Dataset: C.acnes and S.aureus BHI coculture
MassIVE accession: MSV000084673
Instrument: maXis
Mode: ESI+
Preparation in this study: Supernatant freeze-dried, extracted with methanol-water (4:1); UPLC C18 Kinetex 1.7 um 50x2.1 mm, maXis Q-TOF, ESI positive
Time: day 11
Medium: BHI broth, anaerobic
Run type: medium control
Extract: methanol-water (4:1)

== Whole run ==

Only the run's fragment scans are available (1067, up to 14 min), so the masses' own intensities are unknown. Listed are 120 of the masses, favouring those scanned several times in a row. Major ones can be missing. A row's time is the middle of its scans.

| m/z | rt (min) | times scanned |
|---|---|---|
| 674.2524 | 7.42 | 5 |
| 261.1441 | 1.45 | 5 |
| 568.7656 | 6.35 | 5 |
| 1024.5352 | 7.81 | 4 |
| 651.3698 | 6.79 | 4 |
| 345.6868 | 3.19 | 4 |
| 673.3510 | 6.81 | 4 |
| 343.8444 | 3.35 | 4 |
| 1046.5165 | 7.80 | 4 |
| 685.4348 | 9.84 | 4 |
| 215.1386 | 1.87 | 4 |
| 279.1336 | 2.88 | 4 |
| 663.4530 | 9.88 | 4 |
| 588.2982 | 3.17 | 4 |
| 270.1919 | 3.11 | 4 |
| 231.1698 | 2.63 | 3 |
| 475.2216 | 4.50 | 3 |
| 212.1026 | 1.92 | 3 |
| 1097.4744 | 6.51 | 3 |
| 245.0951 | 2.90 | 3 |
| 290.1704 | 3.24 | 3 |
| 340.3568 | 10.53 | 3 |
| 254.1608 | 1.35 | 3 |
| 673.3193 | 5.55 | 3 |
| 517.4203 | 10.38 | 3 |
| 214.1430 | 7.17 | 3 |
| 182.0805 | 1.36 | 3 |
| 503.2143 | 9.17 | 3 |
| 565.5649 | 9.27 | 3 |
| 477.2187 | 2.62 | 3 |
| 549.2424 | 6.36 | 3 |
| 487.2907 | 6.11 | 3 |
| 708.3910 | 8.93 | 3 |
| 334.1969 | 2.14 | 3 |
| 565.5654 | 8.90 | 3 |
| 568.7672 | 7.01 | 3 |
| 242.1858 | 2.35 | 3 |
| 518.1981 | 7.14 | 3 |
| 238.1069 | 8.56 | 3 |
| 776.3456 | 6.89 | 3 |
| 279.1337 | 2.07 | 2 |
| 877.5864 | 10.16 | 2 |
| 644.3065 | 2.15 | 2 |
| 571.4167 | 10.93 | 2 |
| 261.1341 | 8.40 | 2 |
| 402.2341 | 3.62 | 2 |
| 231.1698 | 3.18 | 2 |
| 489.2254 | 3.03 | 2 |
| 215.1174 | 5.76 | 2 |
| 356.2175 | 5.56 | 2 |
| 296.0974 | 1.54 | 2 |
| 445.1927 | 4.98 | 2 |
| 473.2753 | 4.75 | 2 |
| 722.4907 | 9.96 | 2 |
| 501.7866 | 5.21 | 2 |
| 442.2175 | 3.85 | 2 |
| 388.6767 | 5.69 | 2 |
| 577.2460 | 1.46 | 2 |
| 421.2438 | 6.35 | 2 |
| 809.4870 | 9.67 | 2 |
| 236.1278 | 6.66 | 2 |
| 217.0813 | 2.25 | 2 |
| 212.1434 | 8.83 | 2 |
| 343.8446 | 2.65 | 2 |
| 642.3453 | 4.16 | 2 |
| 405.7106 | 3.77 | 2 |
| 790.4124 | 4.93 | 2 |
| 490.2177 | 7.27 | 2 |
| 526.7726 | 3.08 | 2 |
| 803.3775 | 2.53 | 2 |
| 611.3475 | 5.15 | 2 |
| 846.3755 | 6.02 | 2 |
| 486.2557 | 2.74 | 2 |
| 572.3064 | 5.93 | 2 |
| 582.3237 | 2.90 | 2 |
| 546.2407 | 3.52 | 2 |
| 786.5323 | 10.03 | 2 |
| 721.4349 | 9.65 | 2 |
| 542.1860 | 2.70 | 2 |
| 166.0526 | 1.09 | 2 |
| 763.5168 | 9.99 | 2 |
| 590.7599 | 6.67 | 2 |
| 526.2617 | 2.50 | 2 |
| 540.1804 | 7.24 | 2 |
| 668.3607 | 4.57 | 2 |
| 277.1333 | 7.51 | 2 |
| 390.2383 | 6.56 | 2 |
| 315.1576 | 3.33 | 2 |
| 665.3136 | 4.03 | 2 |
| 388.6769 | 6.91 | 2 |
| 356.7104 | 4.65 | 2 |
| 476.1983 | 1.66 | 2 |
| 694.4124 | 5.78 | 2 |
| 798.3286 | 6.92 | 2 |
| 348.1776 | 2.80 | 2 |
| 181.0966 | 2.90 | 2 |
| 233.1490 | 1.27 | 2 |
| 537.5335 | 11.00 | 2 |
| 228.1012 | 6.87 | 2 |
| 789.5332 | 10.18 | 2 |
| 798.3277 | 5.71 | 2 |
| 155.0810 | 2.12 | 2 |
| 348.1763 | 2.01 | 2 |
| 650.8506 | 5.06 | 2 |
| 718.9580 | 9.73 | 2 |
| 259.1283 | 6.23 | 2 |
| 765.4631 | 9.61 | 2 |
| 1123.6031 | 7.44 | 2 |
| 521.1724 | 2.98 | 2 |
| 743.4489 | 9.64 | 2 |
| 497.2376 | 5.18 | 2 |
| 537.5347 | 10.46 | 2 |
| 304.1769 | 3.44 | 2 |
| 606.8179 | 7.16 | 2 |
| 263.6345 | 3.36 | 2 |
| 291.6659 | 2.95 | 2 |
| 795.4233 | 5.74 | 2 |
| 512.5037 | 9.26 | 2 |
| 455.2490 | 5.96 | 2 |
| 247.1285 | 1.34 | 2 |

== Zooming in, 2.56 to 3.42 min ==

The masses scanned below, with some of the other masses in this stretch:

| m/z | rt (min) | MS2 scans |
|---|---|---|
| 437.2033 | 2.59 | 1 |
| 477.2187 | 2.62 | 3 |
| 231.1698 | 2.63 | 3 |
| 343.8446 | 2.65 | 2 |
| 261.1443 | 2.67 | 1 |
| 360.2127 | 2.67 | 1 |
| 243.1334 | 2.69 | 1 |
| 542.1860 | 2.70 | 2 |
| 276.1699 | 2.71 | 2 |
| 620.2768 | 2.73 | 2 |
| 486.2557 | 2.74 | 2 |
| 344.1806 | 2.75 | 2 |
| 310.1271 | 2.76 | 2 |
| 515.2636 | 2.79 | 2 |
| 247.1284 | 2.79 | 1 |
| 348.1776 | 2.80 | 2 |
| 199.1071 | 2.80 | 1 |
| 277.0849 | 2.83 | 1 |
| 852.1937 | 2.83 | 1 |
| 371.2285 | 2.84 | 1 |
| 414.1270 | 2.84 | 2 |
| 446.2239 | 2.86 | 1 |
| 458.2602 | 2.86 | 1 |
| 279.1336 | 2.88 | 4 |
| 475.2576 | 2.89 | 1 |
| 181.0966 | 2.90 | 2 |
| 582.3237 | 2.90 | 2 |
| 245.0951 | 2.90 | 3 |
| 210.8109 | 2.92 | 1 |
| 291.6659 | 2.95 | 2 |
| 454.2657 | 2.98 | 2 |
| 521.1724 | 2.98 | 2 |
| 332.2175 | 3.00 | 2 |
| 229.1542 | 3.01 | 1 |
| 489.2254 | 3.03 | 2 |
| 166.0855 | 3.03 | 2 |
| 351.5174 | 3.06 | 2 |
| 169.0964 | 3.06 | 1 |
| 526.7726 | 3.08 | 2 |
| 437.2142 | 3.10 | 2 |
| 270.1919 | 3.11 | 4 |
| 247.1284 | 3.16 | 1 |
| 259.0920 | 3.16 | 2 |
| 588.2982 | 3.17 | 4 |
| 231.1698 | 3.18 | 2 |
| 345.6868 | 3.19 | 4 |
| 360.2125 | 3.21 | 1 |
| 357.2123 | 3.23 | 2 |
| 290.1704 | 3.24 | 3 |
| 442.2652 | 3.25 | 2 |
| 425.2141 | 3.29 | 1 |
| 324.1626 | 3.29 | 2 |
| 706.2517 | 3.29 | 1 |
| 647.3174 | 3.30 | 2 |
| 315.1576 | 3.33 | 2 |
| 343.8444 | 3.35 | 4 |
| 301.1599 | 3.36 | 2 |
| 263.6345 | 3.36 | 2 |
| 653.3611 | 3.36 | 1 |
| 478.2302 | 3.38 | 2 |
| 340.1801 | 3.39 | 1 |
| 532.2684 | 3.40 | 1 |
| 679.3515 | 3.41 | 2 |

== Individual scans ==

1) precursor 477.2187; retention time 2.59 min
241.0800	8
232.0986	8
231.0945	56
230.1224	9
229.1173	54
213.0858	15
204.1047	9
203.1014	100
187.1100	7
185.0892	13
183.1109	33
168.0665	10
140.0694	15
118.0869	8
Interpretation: Ion C19H33N4O10+, likely [M+H]+ of C19H32N4O10; structure open. Estimated probability 0.98. Likely class: Polypeptides.
Ranked candidates for C19H32N4O10 [M+H]+: CC(C)C(NC(=O)C(CCC(=O)O)NC(=O)C(CCC(=O)O)NC(=O)C(N)C(C)O)C(=O)O (in silico) 0.14; none of these 0.86
Fragment ions: 140.0694 C7H10NO2+; 187.1100 C13H15O+; 203.1014 C8H15N2O4+; 213.0858 C9H13N2O4+; 229.1173 C10H17N2O4+; 241.0800 C10H13N2O5+

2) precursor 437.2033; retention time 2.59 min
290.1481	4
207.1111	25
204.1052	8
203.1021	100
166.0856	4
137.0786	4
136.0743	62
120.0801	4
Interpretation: Ion C20H29N4O7+, likely [M+H]+ of C20H28N4O7; structure open. Estimated probability 0.93.
Ranked candidates for C20H28N4O7 [M+H]+: CC(N)C(=O)NC(Cc1ccc(O)cc1)C(=O)N1CCCC1C(=O)NC(CO)C(=O)O (in silico) 0.21; none of these 0.79
Fragment ions: 136.0743 C8H10NO+; 203.1021 C8H15N2O4+; 207.1111 C11H15N2O2+; 290.1481 C15H20N3O3+

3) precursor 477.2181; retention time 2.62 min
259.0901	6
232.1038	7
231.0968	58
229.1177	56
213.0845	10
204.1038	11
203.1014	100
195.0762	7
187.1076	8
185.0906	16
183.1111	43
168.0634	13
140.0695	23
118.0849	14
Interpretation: Ion C19H33N4O10+, likely [M+H]+ of C19H32N4O10; structure open. Estimated probability 0.99. Likely class: Polypeptides.
Ranked candidates for C19H32N4O10 [M+H]+: CC(C)C(NC(=O)C(CCC(=O)O)NC(=O)C(CCC(=O)O)NC(=O)C(N)C(C)O)C(=O)O (in silico) 0.14; none of these 0.86
Fragment ions: 118.0849 C5H12NO2+; 140.0695 C7H10NO2+; 168.0634 C6H8N4O2+•; 183.1111 C9H15N2O2+; 185.0906 C8H13N2O3+; 187.1076 C8H15N2O3+; 195.0762 C9H11N2O3+; 203.1014 C8H15N2O4+; 229.1177 C10H17N2O4+; 231.0968 C9H15N2O5+; 259.0901 C10H15N2O6+

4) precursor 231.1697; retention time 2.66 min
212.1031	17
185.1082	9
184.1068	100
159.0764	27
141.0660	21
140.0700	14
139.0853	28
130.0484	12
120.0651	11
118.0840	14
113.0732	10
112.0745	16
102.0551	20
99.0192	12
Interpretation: Likely inorganic or metal-containing ion. This scan alone may not settle the call. Estimated probability 0.77.

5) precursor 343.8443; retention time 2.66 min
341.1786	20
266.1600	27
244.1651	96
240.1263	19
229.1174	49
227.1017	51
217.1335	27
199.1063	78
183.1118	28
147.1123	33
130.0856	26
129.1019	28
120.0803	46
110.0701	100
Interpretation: Fragments with one fitting formula: 130.0856 C6H12NO2+, 129.1019 C6H13N2O+, 120.0803 C8H10N+, 110.0701 C5H8N3+. Often a marker: 120.0803 (phenylalanine immonium), 110.0701 (histidine immonium); isomers are possible.

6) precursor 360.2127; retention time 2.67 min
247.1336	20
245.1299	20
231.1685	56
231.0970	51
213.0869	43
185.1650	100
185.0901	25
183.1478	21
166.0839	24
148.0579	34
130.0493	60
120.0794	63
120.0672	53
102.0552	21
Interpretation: The ion is C16H30N3O6+. This scan alone may not settle the call. Estimated probability 0.95.
Fragment ions: 102.0552 C4H8NO2+; 120.0672 C7H8N2+•; 120.0794 C8H10N+; 130.0493 C5H8NO3+; 183.1478 C10H19N2O+; 213.0869 C9H13N2O4+; 231.0970 C9H15N2O5+; 231.1685 C11H23N2O3+

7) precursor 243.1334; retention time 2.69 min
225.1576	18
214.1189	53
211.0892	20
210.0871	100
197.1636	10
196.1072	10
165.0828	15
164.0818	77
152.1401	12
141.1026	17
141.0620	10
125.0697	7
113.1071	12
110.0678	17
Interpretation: Best ion formula, uncertain: C11H19N2O4+. This scan alone may not settle the call. Estimated probability 0.69.
Fragment ions: 113.1071 C6H13N2+; 125.0697 C6H9N2O+; 164.0818 C10H12O2+•; 210.0871 C11H14O4+•

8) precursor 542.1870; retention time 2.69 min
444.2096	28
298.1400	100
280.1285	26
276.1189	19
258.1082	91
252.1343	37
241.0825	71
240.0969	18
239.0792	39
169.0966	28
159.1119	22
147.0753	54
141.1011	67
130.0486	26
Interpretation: Ion C18H33N5O12P+, likely [M+H]+ of C18H32N5O12P; structure open. Estimated probability 0.96. Likely class: Polypeptides.
Fragment ions: 130.0486 C5H8NO3+; 141.1011 C7H13N2O+; 147.0753 C5H11N2O3+; 159.1119 C7H15N2O2+; 169.0966 C8H13N2O2+; 239.0792 C12H9N5O+•; 240.0969 C10H14N3O4+; 241.0825 C8H18O6P+; 252.1343 C10H23NO4P+

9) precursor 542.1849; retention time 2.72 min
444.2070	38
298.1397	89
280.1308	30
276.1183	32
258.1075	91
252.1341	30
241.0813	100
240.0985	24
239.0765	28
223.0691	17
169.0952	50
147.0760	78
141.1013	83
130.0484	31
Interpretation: Ion C18H33N5O12P+, likely [M+H]+ of C18H32N5O12P; structure open. Estimated probability 0.97. Likely class: Polypeptides.
Fragment ions: 130.0484 C5H8NO3+; 141.1013 C7H13N2O+; 147.0760 C5H11N2O3+; 169.0952 C6H11N5O+•; 223.0691 C8H9N5O3+•; 239.0765 C9H11N4O4+; 240.0985 C8H19NO5P+; 241.0813 C10H13N2O5+; 258.1075 C10H16N3O5+; 444.2070 C18H30N5O8+ loss of H3PO4

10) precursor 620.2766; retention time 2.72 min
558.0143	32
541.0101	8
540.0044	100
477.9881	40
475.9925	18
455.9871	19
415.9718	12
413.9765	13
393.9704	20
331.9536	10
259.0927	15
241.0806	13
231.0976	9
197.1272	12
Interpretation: The ion is C25H42N5O13+. This scan alone may not settle the call. Much of the strong signal is not assigned to this ion.

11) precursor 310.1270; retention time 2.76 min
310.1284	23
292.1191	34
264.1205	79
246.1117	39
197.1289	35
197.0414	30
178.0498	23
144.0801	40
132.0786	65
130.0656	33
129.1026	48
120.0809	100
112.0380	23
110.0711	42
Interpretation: The ion is C15H20NO6+. This scan alone may not settle the call.

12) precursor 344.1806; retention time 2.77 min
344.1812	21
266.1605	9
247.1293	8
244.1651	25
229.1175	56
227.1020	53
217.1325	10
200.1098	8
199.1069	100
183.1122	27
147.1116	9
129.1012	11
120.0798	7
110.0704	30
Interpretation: Ion C15H26N3O6+, likely [M+H]+ of C15H25N3O6; structure open. Estimated probability 0.94. Likely class: Carboxylic acids and derivatives.
Fragment ions: 110.0704 C5H8N3+; 120.0798 C8H10N+; 129.1012 C6H13N2O+; 147.1116 C6H15N2O2+; 183.1122 C9H15N2O2+; 199.1069 C9H15N2O3+; 217.1325 C13H17N2O+; 227.1020 C10H15N2O4+; 229.1175 C10H17N2O4+; 244.1651 C11H22N3O3+; 344.1812 C15H26N3O6+ (precursor)

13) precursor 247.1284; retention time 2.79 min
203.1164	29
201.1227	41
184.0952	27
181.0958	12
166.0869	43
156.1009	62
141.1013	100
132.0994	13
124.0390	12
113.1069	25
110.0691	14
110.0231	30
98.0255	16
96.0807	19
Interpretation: Best ion formula, uncertain: C10H19N2O5+. Estimated probability 0.87. Likely class: Carboxylic acids and derivatives.
Ranked candidates for C10H18N2O5 [M+H]+: Asp-Ile, CCC(C)C(NC(=O)C(N)CC(=O)O)C(=O)O 0.10; aspartylleucine, CC(C)CC(NC(=O)C(N)CC(=O)O)C(=O)O 0.03; none of these 0.87
Fragment ions: 96.0807 C6H10N+; 110.0231 C5H4NO2+; 113.1069 C6H13N2+; 124.0390 C6H6NO2+; 141.1013 C7H13N2O+; 156.1009 C8H14NO2+ loss of C2H5NO3; 181.0958 C9H13N2O2+; 184.0952 C9H14NO3+ loss of CH5NO2; 201.1227 C9H17N2O3+ loss of CH2O2

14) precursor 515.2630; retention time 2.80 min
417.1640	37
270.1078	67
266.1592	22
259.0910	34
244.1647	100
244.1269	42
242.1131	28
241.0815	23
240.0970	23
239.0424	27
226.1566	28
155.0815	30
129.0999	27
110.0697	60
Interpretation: Unassigned.

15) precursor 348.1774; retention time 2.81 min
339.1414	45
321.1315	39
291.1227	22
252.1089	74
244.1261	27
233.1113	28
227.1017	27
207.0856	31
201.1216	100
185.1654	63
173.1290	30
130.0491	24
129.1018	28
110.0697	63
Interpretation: Fragments with one fitting formula: 130.0491 C5H8NO3+, 129.1018 C6H13N2O+.

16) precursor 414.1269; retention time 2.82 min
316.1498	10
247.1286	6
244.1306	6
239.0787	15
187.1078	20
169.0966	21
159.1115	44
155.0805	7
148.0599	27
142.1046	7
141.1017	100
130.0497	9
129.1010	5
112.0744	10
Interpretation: Ion C13H25N3O10P+, likely [M+H]+ of C13H24N3O10P; structure open. Estimated probability 0.90.
Ranked candidates for C13H24N3O10P [M+H]+: CC(C)C(NC(=O)C(N)COP(=O)(O)O)C(=O)NC(CCC(=O)O)C(=O)O (in silico) 0.19; none of these 0.81
Fragment ions: 112.0744 C6H10NO+; 129.1010 C6H13N2O+; 130.0497 C5H8NO3+; 141.1017 C7H13N2O+; 148.0599 C5H10NO4+; 155.0805 C7H11N2O2+; 159.1115 C7H15N2O2+; 169.0966 C8H13N2O2+; 187.1078 C8H15N2O3+; 239.0787 C7H16N2O5P+; 247.1286 C10H19N2O5+; 316.1498 C13H22N3O6+ loss of H3PO4

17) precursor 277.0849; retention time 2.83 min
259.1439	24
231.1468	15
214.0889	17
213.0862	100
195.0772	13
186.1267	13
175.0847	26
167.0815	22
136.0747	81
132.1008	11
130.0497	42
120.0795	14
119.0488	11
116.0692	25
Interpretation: Ranked ion formulas (unconfirmed): C10H17N2O5S+ 0.09. Fragments with one fitting formula: 130.0497 C5H8NO3+.

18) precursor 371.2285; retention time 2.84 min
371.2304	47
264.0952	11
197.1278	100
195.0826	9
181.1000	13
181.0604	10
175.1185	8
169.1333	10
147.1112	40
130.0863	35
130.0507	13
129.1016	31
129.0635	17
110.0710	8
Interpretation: Best ion formula, uncertain: C17H31N4O5+. Estimated probability 0.58.
Fragment ions: 110.0710 C5H8N3+; 129.1016 C6H13N2O+; 130.0863 C6H12NO2+; 147.1112 C6H15N2O2+; 169.1333 C9H17N2O+; 175.1185 C6H15N4O2+; 181.0604 C8H9N2O3+; 181.1000 C14H13+; 197.1278 C10H17N2O2+; 371.2304 C17H31N4O5+ (precursor)

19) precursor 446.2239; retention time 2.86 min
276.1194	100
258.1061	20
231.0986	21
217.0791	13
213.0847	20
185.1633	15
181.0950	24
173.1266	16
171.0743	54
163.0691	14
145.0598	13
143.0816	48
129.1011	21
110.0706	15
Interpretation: Fragments with one fitting formula: 145.0598 C5H9N2O3+, 110.0706 C5H8N3+.

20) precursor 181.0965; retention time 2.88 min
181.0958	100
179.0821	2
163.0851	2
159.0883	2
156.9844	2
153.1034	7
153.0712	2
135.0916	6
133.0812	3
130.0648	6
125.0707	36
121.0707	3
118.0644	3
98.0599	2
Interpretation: Best ion formula, uncertain: C9H13N2O2+. Estimated probability 0.86.
Fragment ions: 98.0599 C5H8NO+ loss of C4H5NO; 118.0644 C8H8N+ loss of CH5NO2; 125.0707 C6H9N2O+ loss of C3H4O; 135.0916 C8H11N2+ loss of CH2O2; 163.0851 C9H11N2O+ loss of H2O; 181.0958 C9H13N2O2+ (precursor)

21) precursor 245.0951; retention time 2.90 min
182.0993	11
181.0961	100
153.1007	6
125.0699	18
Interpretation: The ion is C10H17N2O3S+. Estimated probability 1.00. Likely class: Carboxylic acids and derivatives.
Fragment ions: 125.0699 C6H9N2O+; 153.1007 C8H13N2O+ loss of C2H4O2S; 181.0961 C9H13N2O2+ loss of CH4OS

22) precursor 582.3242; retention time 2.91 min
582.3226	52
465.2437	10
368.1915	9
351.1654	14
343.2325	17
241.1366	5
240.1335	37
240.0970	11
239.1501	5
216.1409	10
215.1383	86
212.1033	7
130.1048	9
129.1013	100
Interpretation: Ion C26H44N7O8+, likely [M+H]+ of C26H43N7O8; structure open. Estimated probability 0.96. Likely class: Polypeptides.
Fragment ions: 129.1013 C6H13N2O+; 215.1383 C10H19N2O3+; 240.1335 C11H18N3O3+; 343.2325 C16H31N4O4+; 351.1654 C16H23N4O5+; 368.1915 C16H26N5O5+; 465.2437 C21H33N6O6+; 582.3226 C26H44N7O8+ (precursor)

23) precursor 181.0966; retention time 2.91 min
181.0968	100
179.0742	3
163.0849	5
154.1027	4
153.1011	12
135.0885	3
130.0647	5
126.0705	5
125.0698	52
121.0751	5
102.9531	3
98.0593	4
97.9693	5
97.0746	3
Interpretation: The ion is C9H13N2O2+. Estimated probability 0.95.
Fragment ions: 97.0746 C5H9N2+ loss of C4H4O2; 98.0593 C5H8NO+ loss of C4H5NO; 121.0751 C7H9N2+ loss of C2H4O2; 125.0698 C6H9N2O+ loss of C3H4O; 153.1011 C8H13N2O+ loss of CO; 163.0849 C9H11N2O+ loss of H2O; 181.0968 C9H13N2O2+ (precursor)

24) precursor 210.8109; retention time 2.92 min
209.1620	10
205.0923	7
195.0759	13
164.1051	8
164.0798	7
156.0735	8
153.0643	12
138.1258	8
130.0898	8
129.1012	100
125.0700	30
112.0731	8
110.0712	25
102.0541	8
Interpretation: Unknown.

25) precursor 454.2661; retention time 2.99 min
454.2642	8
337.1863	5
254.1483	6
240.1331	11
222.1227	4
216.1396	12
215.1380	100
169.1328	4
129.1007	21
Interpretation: Ion C21H36N5O6+, likely [M+H]+ of C21H35N5O6; structure open. Estimated probability 0.99.
Ranked candidates for C21H35N5O6 [M+H]+: CC(C)C(NC(=O)C1CCCN1C(=O)C(CCCCN)NC(=O)C1CCC(=O)N1)C(=O)O (in silico) 0.22; none of these 0.78
Fragment ions: 169.1328 C9H17N2O+; 215.1380 C10H19N2O3+; 222.1227 C11H16N3O2+; 240.1331 C11H18N3O3+; 254.1483 C12H20N3O3+; 337.1863 C16H25N4O4+; 454.2642 C21H36N5O6+ (precursor)

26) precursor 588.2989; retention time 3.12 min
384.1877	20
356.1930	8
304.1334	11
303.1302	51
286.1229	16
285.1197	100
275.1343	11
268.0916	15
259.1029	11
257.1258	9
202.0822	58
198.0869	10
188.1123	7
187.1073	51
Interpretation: Ion C24H42N7O10+, likely [M+H]+ of C24H41N7O10; structure open. Estimated probability 0.96. Likely class: Carboxylic acids and derivatives.
Fragment ions: 187.1073 C8H15N2O3+; 198.0869 C8H12N3O3+; 259.1029 C9H15N4O5+; 268.0916 C11H14N3O5+; 275.1343 C10H19N4O5+

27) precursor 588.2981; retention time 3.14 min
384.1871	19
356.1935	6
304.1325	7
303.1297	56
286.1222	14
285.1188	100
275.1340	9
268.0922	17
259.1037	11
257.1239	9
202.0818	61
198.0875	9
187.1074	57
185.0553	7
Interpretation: Ion C24H42N7O10+, likely [M+H]+ of C24H41N7O10; structure open. Estimated probability 0.96. Likely class: Carboxylic acids and derivatives.
Fragment ions: 187.1074 C8H15N2O3+; 257.1239 C10H17N4O4+; 275.1340 C10H19N4O5+; 285.1188 C11H17N4O5+; 384.1871 C16H26N5O6+

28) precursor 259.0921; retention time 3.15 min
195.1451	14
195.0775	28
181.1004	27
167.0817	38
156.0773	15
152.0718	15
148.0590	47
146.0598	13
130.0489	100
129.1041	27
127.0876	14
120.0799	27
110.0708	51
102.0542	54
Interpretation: The ion is C10H15N2O6+. Estimated probability 0.99. Likely class: Carboxylic acids and derivatives.
Fragment ions: 102.0542 C4H8NO2+; 120.0799 C8H10N+; 130.0489 C5H8NO3+; 146.0598 C9H8NO+; 148.0590 C5H10NO4+; 167.0817 C8H11N2O2+ loss of C2H4O4

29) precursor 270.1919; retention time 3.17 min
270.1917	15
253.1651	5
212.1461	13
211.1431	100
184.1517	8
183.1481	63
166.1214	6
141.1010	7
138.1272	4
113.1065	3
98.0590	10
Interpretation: Ion C12H24N5O2+, likely [M+H]+ of C12H23N5O2; structure open. Estimated probability 0.96. Likely class: Carboxylic acids and derivatives.
Ranked candidates for C12H23N5O2 [M+H]+: cyclo(L-Leu-Arg), CC(C)CC1NC(=O)C(CCCNC(=N)N)NC1=O 0.44; CCC(C)C1NC(=O)C(CCCNC(=N)N)NC1=O (in silico) 0.07; none of these 0.49
Fragment ions: 98.0590 C5H8NO+; 138.1272 C9H16N+; 141.1010 C7H13N2O+; 166.1214 C10H16NO+; 183.1481 C10H19N2O+ loss of C2H5N3O; 211.1431 C11H19N2O2+ loss of CH5N3; 253.1651 C12H21N4O2+ loss of NH3; 270.1917 C12H24N5O2+ (precursor)

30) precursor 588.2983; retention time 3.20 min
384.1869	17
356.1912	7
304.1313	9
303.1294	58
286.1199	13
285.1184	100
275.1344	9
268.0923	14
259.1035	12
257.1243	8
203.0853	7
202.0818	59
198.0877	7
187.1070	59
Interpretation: Ion C24H42N7O10+, likely [M+H]+ of C24H41N7O10; structure open. Estimated probability 0.96.
Fragment ions: 187.1070 C8H15N2O3+; 259.1035 C9H15N4O5+; 275.1344 C10H19N4O5+; 285.1184 C11H17N4O5+; 303.1294 C11H19N4O6+; 384.1869 C16H26N5O6+

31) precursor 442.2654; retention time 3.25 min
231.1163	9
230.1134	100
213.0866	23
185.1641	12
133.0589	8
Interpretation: Ion C20H36N5O6+, likely [M+H]+ of C20H35N5O6; structure open. Estimated probability 1.00.
Ranked candidates for C20H35N5O6 [M+H]+: CCC(C)C(N)C(=O)NC(C(=O)N1CCCC1C(=O)NC(CC(N)=O)C(=O)O)C(C)C (in silico) 0.10; CC(C)CC(N)C(=O)NC(C(=O)N1CCCC1C(=O)NC(CC(N)=O)C(=O)O)C(C)C (in silico) 0.07; none of these 0.83
Fragment ions: 185.1641 C10H21N2O+; 213.0866 C9H13N2O4+; 230.1134 C9H16N3O4+

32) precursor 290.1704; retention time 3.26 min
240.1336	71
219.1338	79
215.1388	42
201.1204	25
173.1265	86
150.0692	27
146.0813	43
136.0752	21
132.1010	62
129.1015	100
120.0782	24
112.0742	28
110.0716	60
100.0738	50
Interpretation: Ion C12H24N3O5+, likely [M+H]+ of C12H23N3O5; structure open. Estimated probability 0.93.
Fragment ions: 110.0716 C5H8N3+; 112.0742 C6H10NO+; 129.1015 C6H13N2O+; 132.1010 C6H14NO2+; 136.0752 C8H10NO+; 146.0813 C6H12NO3+; 215.1388 C10H19N2O3+ loss of C2H5NO2; 219.1338 C9H19N2O4+ loss of C3H5NO; 240.1336 C11H18N3O3+

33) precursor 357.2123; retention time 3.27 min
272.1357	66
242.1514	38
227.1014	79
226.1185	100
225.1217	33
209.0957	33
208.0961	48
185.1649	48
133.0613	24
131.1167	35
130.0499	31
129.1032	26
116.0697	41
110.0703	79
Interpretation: Ion C16H29N4O5+, likely [M+H]+ of C16H28N4O5; structure open. Estimated probability 0.93.
Fragment ions: 110.0703 C5H8N3+; 116.0697 C5H10NO2+; 130.0499 C5H8NO3+; 131.1167 C6H15N2O+; 185.1649 C10H21N2O+; 208.0961 C11H14NO3+; 225.1217 C11H17N2O3+; 226.1185 C10H16N3O3+; 227.1014 C10H15N2O4+; 242.1514 C14H18N4+•; 272.1357 C12H20N2O5+•

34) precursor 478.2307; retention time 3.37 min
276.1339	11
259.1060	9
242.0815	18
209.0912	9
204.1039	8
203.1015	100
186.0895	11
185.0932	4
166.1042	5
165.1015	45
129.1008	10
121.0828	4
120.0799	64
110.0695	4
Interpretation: Ion C22H32N5O7+, likely [M+H]+ of C22H31N5O7; structure open. Estimated probability 0.92.
Ranked candidates for C22H31N5O7 [M+H]+: NC(=O)CCC(NC(=O)C(N)Cc1ccccc1)C(=O)N1CCCC1C(=O)NC(CO)C(=O)O (in silico) 0.22; none of these 0.78
Fragment ions: 120.0799 C8H10N+; 129.1008 C6H13N2O+; 165.1015 C9H13N2O+; 203.1015 C8H15N2O4+; 209.0912 C10H13N2O3+; 259.1060 C14H15N2O3+; 276.1339 C14H18N3O3+

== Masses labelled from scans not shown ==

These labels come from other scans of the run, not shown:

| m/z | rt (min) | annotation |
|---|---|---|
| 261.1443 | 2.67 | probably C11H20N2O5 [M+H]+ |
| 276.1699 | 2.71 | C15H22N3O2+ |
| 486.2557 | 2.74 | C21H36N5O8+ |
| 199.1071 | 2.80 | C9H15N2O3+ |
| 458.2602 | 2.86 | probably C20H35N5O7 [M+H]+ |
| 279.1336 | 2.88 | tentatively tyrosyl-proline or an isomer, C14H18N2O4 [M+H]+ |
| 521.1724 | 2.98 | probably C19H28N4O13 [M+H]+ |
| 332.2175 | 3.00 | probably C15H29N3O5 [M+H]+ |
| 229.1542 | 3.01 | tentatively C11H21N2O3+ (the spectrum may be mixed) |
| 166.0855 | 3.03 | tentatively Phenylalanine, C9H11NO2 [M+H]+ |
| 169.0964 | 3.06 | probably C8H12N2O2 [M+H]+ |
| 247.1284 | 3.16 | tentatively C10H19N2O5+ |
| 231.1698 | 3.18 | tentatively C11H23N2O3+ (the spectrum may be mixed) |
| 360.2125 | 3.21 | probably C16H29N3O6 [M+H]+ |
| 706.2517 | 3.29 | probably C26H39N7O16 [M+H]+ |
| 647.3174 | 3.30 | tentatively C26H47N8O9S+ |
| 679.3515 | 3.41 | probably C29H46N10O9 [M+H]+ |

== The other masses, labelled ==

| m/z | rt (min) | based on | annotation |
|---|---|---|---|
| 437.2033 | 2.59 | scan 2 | probably C20H28N4O7 [M+H]+ |
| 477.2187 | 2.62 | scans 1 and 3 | probably C19H32N4O10 [M+H]+ |
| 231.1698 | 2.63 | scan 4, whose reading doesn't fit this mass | unknown |
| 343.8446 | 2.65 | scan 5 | unknown |
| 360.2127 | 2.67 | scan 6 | probably C16H30N3O6+ |
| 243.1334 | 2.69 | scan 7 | tentatively C11H19N2O4+ |
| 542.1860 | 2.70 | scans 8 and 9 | probably C18H32N5O12P [M+H]+ |
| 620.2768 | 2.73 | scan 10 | probably C25H42N5O13+ (the spectrum may be mixed) |
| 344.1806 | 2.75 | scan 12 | probably C15H25N3O6 [M+H]+ |
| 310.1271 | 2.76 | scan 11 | probably C15H20NO6+ |
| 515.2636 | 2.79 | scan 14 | unknown |
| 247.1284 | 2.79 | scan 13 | tentatively C10H19N2O5+ |
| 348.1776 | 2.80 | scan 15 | unknown |
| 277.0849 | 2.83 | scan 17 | unknown |
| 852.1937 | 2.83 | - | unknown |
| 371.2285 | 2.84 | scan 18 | tentatively C17H31N4O5+ |
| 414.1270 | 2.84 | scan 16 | probably C13H24N3O10P [M+H]+ |
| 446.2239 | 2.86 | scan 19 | unknown |
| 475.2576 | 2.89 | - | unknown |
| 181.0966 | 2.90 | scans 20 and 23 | tentatively C9H13N2O2+ |
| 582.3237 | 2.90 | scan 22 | probably C26H43N7O8 [M+H]+ |
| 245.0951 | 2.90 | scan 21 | C10H17N2O3S+ |
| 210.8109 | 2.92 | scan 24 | unknown |
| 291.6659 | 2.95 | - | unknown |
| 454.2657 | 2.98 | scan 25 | probably C21H35N5O6 [M+H]+ |
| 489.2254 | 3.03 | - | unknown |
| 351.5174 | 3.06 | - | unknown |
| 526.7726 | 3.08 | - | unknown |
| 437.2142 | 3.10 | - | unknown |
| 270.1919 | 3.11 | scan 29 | probably C12H23N5O2 [M+H]+ |
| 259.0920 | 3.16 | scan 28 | C10H15N2O6+ |
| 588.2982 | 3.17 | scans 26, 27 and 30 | probably C24H41N7O10 [M+H]+ |
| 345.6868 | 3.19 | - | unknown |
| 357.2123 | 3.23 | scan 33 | probably C16H28N4O5 [M+H]+ |
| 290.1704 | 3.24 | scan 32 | probably C12H23N3O5 [M+H]+ |
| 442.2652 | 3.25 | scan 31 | probably C20H35N5O6 [M+H]+ |
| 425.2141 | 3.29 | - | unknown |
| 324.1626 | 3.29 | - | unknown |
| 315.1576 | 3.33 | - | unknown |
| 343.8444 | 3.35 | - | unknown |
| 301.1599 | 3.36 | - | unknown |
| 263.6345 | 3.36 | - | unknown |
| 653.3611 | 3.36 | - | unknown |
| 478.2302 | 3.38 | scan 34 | probably C22H31N5O7 [M+H]+ |
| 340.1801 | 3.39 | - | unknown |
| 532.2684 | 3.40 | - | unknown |